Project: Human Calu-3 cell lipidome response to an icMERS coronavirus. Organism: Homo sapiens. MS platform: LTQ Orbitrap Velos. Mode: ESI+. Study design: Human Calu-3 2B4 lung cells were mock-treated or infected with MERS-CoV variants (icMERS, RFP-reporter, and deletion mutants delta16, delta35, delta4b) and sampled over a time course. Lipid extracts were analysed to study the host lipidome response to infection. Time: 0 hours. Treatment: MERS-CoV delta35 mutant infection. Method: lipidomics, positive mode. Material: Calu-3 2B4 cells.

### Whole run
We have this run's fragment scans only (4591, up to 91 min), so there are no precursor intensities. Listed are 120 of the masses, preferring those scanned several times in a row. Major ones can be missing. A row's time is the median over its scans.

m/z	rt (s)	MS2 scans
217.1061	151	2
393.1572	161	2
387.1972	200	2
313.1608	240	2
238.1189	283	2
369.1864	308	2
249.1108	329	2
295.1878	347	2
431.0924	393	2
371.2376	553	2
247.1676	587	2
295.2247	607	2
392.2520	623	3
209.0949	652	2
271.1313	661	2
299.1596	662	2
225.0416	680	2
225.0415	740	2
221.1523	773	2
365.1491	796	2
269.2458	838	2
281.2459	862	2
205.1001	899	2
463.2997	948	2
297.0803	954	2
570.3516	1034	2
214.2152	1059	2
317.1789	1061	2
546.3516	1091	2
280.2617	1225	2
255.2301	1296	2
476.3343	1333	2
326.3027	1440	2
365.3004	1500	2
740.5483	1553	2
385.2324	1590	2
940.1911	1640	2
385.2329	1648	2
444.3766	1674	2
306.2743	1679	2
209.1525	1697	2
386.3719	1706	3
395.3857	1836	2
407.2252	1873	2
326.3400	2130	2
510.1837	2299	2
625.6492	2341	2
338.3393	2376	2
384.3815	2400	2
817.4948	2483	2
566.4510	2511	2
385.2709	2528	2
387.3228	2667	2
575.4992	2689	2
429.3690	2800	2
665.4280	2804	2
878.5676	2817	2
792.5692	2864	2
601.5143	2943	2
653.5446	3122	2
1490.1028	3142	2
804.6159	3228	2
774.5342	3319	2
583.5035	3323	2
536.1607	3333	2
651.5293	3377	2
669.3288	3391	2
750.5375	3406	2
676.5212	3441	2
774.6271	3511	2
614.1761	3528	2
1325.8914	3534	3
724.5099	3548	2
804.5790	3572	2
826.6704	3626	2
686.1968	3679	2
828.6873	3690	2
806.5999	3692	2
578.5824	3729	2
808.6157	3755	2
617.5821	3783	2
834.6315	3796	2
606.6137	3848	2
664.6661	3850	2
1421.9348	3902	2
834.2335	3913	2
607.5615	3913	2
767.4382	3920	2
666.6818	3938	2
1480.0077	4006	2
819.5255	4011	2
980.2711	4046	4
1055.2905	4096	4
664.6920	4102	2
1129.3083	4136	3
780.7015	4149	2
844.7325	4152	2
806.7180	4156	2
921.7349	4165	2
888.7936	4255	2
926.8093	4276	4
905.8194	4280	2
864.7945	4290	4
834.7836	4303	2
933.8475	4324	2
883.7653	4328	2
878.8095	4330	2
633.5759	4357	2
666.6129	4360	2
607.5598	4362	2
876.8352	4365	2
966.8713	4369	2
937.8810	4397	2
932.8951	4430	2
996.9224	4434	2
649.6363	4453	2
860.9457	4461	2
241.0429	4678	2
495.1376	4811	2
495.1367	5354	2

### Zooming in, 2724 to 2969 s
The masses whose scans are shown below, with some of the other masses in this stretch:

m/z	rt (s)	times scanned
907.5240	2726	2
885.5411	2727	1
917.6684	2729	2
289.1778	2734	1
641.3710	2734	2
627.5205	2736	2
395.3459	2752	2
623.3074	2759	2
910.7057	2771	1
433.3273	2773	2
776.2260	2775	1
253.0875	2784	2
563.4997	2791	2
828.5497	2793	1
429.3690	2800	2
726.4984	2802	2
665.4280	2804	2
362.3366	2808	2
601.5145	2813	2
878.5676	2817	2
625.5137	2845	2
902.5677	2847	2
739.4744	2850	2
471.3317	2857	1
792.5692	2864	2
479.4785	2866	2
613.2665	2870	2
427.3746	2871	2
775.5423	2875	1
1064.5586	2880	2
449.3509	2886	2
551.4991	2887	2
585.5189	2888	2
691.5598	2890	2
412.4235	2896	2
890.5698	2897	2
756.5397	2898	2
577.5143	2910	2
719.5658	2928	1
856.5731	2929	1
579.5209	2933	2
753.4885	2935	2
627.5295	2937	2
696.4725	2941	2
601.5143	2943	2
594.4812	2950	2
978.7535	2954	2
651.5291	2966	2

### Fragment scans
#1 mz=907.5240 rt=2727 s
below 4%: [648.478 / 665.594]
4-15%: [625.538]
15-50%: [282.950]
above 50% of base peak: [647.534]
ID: Likely formula C47H81O13P ([M+Na]+, ion C47H81NaO13P+). (p = 0.91) Class: Glycerophospholipids. This scan alone may not settle the call.

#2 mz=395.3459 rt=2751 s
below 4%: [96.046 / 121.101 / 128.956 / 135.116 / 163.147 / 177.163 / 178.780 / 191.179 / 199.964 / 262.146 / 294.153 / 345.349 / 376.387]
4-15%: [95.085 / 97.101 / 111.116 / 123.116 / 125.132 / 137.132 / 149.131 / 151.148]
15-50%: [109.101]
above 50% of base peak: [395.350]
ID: Small ions: 163.147 C12H19+, 149.131 C11H17+, 137.132 C10H17+, 135.116 C10H15+, 125.132 C9H17+, 123.116 C9H15+, 121.101 C9H13+, 111.116 C8H15+, 109.101 C8H13+, 97.101 C7H13+, 95.085 C7H11+.

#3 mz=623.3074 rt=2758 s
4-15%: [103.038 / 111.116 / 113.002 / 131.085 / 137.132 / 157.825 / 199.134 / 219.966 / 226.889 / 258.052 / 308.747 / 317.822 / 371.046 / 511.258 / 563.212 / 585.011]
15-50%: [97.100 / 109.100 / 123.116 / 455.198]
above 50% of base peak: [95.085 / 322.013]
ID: Small ions: 137.132 C10H17+, 131.085 C10H11+, 123.116 C9H15+, 111.116 C8H15+, 109.100 C8H13+, 97.100 C7H13+, 95.085 C7H11+. Candidate ion formulas, none certain: C38H43N2O6+ 0.10.

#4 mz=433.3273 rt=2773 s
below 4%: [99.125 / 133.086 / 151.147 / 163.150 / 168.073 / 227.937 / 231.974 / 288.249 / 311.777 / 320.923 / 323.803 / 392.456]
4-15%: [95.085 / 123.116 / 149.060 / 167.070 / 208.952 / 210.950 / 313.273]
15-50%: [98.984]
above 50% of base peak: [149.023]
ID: Ion formula probably C27H45O4+. (p = 0.58).
Chance of each structure for C27H44O4 [M+H]+:
2-O-decyl 1-O-nonyl benzene-1,2-dicarboxylate, CCCCCCCCCCOC(=O)c1ccccc1C(=O)OCCCCCCCCC: 16%
other: 84%
Annotated peaks:
95.085: C7H11+
123.116: C9H15+
149.023: C8H5O3+
149.060: C9H9O2+
167.070: C9H11O3+
313.273: C19H37O3+

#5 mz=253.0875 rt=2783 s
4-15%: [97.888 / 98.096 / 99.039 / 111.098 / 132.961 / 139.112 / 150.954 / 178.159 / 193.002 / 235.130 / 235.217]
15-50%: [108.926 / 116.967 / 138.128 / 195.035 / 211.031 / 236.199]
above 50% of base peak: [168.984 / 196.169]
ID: Small ions: 139.112 C9H15O+.

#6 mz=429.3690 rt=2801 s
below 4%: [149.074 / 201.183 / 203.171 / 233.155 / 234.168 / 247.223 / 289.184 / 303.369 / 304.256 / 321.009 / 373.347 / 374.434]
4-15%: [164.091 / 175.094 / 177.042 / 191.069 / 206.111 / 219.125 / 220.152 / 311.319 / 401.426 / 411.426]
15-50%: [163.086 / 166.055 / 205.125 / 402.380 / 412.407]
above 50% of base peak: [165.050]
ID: Composition C29H49O2+; not identified further. This scan alone may not settle the call. Much of the strong signal is not assigned to this ion.

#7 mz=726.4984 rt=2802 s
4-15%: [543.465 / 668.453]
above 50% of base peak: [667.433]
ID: Ion formula probably C38H74NNaO8P+. This scan alone may not settle the call.

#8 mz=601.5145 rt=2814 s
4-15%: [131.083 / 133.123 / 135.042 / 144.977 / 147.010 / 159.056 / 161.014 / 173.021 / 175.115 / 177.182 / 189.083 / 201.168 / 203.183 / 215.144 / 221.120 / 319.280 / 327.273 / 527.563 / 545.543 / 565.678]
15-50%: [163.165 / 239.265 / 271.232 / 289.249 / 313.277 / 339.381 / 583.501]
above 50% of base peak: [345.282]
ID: Ion formula probably C39H69O4+. Much of the strong signal is not assigned to this ion.

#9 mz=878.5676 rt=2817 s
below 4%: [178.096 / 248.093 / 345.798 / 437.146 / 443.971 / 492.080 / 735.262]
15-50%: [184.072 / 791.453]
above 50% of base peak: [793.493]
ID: Ion formula probably C45H85NO13P+. Another ion of the same compound would help confirm this.

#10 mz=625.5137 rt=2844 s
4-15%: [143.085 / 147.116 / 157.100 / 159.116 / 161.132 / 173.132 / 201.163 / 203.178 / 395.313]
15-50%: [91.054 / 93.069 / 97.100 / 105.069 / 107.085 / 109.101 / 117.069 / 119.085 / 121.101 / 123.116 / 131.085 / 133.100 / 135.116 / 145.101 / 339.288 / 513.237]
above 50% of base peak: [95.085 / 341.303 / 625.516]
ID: Ion formula probably C41H69O4+.
Annotated peaks:
91.054: C7H7+
93.069: C7H9+
95.085: C7H11+
97.100: C7H13+
105.069: C8H9+
107.085: C8H11+
109.101: C8H13+
117.069: C9H9+
119.085: C9H11+
121.101: C9H13+
123.116: C9H15+
131.085: C10H11+
133.100: C10H13+
135.116: C10H15+
143.085: C11H11+
145.101: C11H13+
147.116: C11H15+
157.100: C12H13+
159.116: C12H15+
161.132: C12H17+
173.132: C13H17+
201.163: C15H21+
203.178: C15H23+
339.288: C21H39O3+
341.303: C21H41O3+
395.313: C24H43O4+
625.516: C41H69O4+ precursor

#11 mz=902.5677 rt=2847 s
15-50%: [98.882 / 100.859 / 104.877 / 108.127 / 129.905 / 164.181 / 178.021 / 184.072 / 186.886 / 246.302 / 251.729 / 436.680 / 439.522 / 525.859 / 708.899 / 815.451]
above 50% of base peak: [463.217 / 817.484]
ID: Ion formula probably C47H85NO13P+. This scan alone may not settle the call.

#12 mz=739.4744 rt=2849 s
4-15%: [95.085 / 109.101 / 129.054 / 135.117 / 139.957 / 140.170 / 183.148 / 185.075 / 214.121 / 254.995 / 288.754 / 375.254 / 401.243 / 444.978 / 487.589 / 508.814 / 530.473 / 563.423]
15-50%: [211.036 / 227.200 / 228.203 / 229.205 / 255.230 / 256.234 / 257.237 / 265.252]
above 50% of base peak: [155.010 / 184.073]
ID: Small ions: 129.054 C6H9O3+, 109.101 C8H13+, 95.085 C7H11+.

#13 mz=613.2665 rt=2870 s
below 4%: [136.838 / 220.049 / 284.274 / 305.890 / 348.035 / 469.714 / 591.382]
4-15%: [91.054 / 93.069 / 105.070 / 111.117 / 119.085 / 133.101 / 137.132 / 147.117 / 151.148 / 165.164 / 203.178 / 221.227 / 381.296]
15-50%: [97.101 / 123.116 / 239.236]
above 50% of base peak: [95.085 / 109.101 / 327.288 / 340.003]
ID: Small ions: 147.117 C11H15+, 137.132 C10H17+, 133.101 C10H13+, 123.116 C9H15+, 119.085 C9H11+, 111.117 C8H15+, 109.101 C8H13+, 97.101 C7H13+, 95.085 C7H11+, 91.054 C7H7+.

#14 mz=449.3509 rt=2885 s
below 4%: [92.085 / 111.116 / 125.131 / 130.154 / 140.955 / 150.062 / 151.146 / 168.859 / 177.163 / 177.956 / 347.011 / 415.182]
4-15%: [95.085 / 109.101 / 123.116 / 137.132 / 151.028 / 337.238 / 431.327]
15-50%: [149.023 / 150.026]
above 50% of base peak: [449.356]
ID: Small ions: 137.132 C10H17+, 123.116 C9H15+, 111.116 C8H15+, 109.101 C8H13+, 95.085 C7H11+.

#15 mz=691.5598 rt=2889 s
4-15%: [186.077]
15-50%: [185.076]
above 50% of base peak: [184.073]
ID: Likely inorganic or metal-containing ion. This scan alone may not settle the call. (p = 0.78)

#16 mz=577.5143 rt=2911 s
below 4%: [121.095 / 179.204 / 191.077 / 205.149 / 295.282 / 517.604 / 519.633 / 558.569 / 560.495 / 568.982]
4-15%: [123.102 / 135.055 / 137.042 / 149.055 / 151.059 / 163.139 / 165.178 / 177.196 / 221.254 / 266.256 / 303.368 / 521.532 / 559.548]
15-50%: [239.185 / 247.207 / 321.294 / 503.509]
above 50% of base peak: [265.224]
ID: Ion formula probably C37H69O4+. This scan alone may not settle the call.

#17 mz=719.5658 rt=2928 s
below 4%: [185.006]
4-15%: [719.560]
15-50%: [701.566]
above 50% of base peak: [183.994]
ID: Candidate ion formulas, none certain: C39H80N2O7P+ 0.08.

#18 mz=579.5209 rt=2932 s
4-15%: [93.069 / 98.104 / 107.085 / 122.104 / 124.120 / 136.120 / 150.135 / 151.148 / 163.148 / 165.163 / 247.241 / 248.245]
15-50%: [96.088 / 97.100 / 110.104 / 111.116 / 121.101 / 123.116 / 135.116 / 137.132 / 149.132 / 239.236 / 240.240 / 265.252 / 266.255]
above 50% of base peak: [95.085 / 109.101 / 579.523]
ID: Small ions: 165.163 C12H21+, 163.148 C12H19+, 151.148 C11H19+, 149.132 C11H17+, 137.132 C10H17+, 135.116 C10H15+, 123.116 C9H15+, 121.101 C9H13+, 111.116 C8H15+, 109.101 C8H13+, 107.085 C8H11+, 97.100 C7H13+, 95.085 C7H11+, 93.069 C7H9+. Candidate ion formulas, none certain: C39H67N2O+ 0.12.

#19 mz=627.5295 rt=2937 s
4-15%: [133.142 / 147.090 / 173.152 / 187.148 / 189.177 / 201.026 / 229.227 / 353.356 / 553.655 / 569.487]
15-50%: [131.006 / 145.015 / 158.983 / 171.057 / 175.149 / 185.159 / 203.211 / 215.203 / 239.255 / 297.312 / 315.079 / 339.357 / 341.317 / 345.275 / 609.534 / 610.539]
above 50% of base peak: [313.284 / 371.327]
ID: Composition C41H71O4+; not identified further. This scan alone may not settle the call.

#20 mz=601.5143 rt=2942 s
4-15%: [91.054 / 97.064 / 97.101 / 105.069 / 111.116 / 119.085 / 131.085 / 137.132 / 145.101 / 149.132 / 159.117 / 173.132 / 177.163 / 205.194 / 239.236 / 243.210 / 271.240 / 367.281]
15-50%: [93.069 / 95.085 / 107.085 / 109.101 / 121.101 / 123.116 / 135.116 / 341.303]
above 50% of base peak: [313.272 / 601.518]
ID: Ion formula probably C39H69O4+.
Annotated peaks:
91.054: C7H7+
93.069: C7H9+
95.085: C7H11+
97.064: C6H9O+
97.101: C7H13+
105.069: C8H9+
107.085: C8H11+
109.101: C8H13+
111.116: C8H15+
119.085: C9H11+
121.101: C9H13+
123.116: C9H15+
131.085: C10H11+
135.116: C10H15+
137.132: C10H17+
145.101: C11H13+
149.132: C11H17+
159.117: C12H15+
173.132: C13H17+
177.163: C13H21+
205.194: C15H25+
239.236: C16H31O+
243.210: C18H27+
271.240: C20H31+
313.272: C19H37O3+
341.303: C21H41O3+
601.518: C39H69O4+ precursor

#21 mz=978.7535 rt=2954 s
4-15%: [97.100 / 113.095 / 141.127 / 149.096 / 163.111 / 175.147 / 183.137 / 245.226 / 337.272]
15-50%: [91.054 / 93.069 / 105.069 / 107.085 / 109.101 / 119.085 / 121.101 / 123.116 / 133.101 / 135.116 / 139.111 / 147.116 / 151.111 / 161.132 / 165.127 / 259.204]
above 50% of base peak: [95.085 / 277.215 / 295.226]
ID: Likely formula C57H100O11 ([M+NH4]+, ion C57H104NO11+). (p = 0.76). Class: Glycerolipids.
Annotated peaks:
91.054: C7H7+
93.069: C7H9+
95.085: C7H11+
97.100: C7H13+
105.069: C8H9+
107.085: C8H11+
109.101: C8H13+
113.095: C7H13O+
119.085: C9H11+
121.101: C9H13+
123.116: C9H15+
133.101: C10H13+
135.116: C10H15+
139.111: C9H15O+
141.127: C9H17O+
147.116: C11H15+
149.096: C10H13O+
151.111: C10H15O+
161.132: C12H17+
163.111: C11H15O+
165.127: C11H17O+
175.147: C13H19+
183.137: C11H19O2+
245.226: C18H29+
259.204: C18H27O+
277.215: C18H29O2+
295.226: C18H31O3+
337.272: C21H37O3+

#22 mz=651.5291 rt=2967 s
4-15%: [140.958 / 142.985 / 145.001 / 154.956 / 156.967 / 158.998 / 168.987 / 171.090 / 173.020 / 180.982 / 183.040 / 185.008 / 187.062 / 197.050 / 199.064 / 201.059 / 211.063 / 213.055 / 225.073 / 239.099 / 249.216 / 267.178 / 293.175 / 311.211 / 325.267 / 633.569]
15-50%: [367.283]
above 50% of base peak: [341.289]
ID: Ion formula probably C43H71O4+. This scan alone may not settle the call. Much of the strong signal is not assigned to this ion.

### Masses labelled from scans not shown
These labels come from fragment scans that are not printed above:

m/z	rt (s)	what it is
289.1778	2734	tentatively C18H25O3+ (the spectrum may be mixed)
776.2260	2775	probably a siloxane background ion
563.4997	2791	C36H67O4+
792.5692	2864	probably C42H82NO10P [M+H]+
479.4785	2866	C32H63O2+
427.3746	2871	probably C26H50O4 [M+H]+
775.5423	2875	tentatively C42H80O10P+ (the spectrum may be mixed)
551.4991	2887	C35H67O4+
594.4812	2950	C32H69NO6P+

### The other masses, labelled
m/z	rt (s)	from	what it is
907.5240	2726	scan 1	probably C47H81O13P [M+Na]+
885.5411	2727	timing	probably [M+H]+ of the molecule that gives 907.5240 (C47H81O13P)
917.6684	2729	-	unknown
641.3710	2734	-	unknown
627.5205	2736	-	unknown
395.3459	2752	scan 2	unknown
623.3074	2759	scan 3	unknown
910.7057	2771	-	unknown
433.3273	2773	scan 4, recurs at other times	tentatively C27H45O4+ (perhaps background, or a peak's tail)
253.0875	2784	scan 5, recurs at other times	unknown (perhaps background, or a peak's tail)
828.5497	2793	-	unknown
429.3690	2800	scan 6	probably C29H49O2+ (the spectrum may be mixed)
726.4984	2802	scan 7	tentatively C38H74NNaO8P+
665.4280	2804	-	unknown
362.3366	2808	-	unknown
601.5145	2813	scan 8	tentatively C39H69O4+ (the spectrum may be mixed)
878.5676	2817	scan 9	tentatively C45H85NO13P+
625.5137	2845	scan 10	tentatively C41H69O4+
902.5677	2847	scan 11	tentatively C47H85NO13P+
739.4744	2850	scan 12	unknown
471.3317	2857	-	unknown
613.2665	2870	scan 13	unknown
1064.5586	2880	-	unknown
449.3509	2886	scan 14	unknown
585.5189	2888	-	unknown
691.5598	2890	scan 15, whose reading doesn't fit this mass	unknown
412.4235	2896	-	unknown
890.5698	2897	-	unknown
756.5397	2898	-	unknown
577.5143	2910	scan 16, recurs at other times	tentatively C37H69O4+ (perhaps background, or a peak's tail)
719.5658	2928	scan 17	unknown
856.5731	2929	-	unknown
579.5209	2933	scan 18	unknown
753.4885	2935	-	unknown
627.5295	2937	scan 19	probably C41H71O4+
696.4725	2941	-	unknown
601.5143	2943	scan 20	tentatively C39H69O4+
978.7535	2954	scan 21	probably C57H100O11 [M+NH4]+
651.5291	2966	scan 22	tentatively C43H71O4+ (the spectrum may be mixed)

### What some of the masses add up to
- At 2726 s, 2 masses probably come from one molecule, C47H81O13P: 907.5240 [M+Na]+ and 885.5411 [M+H]+.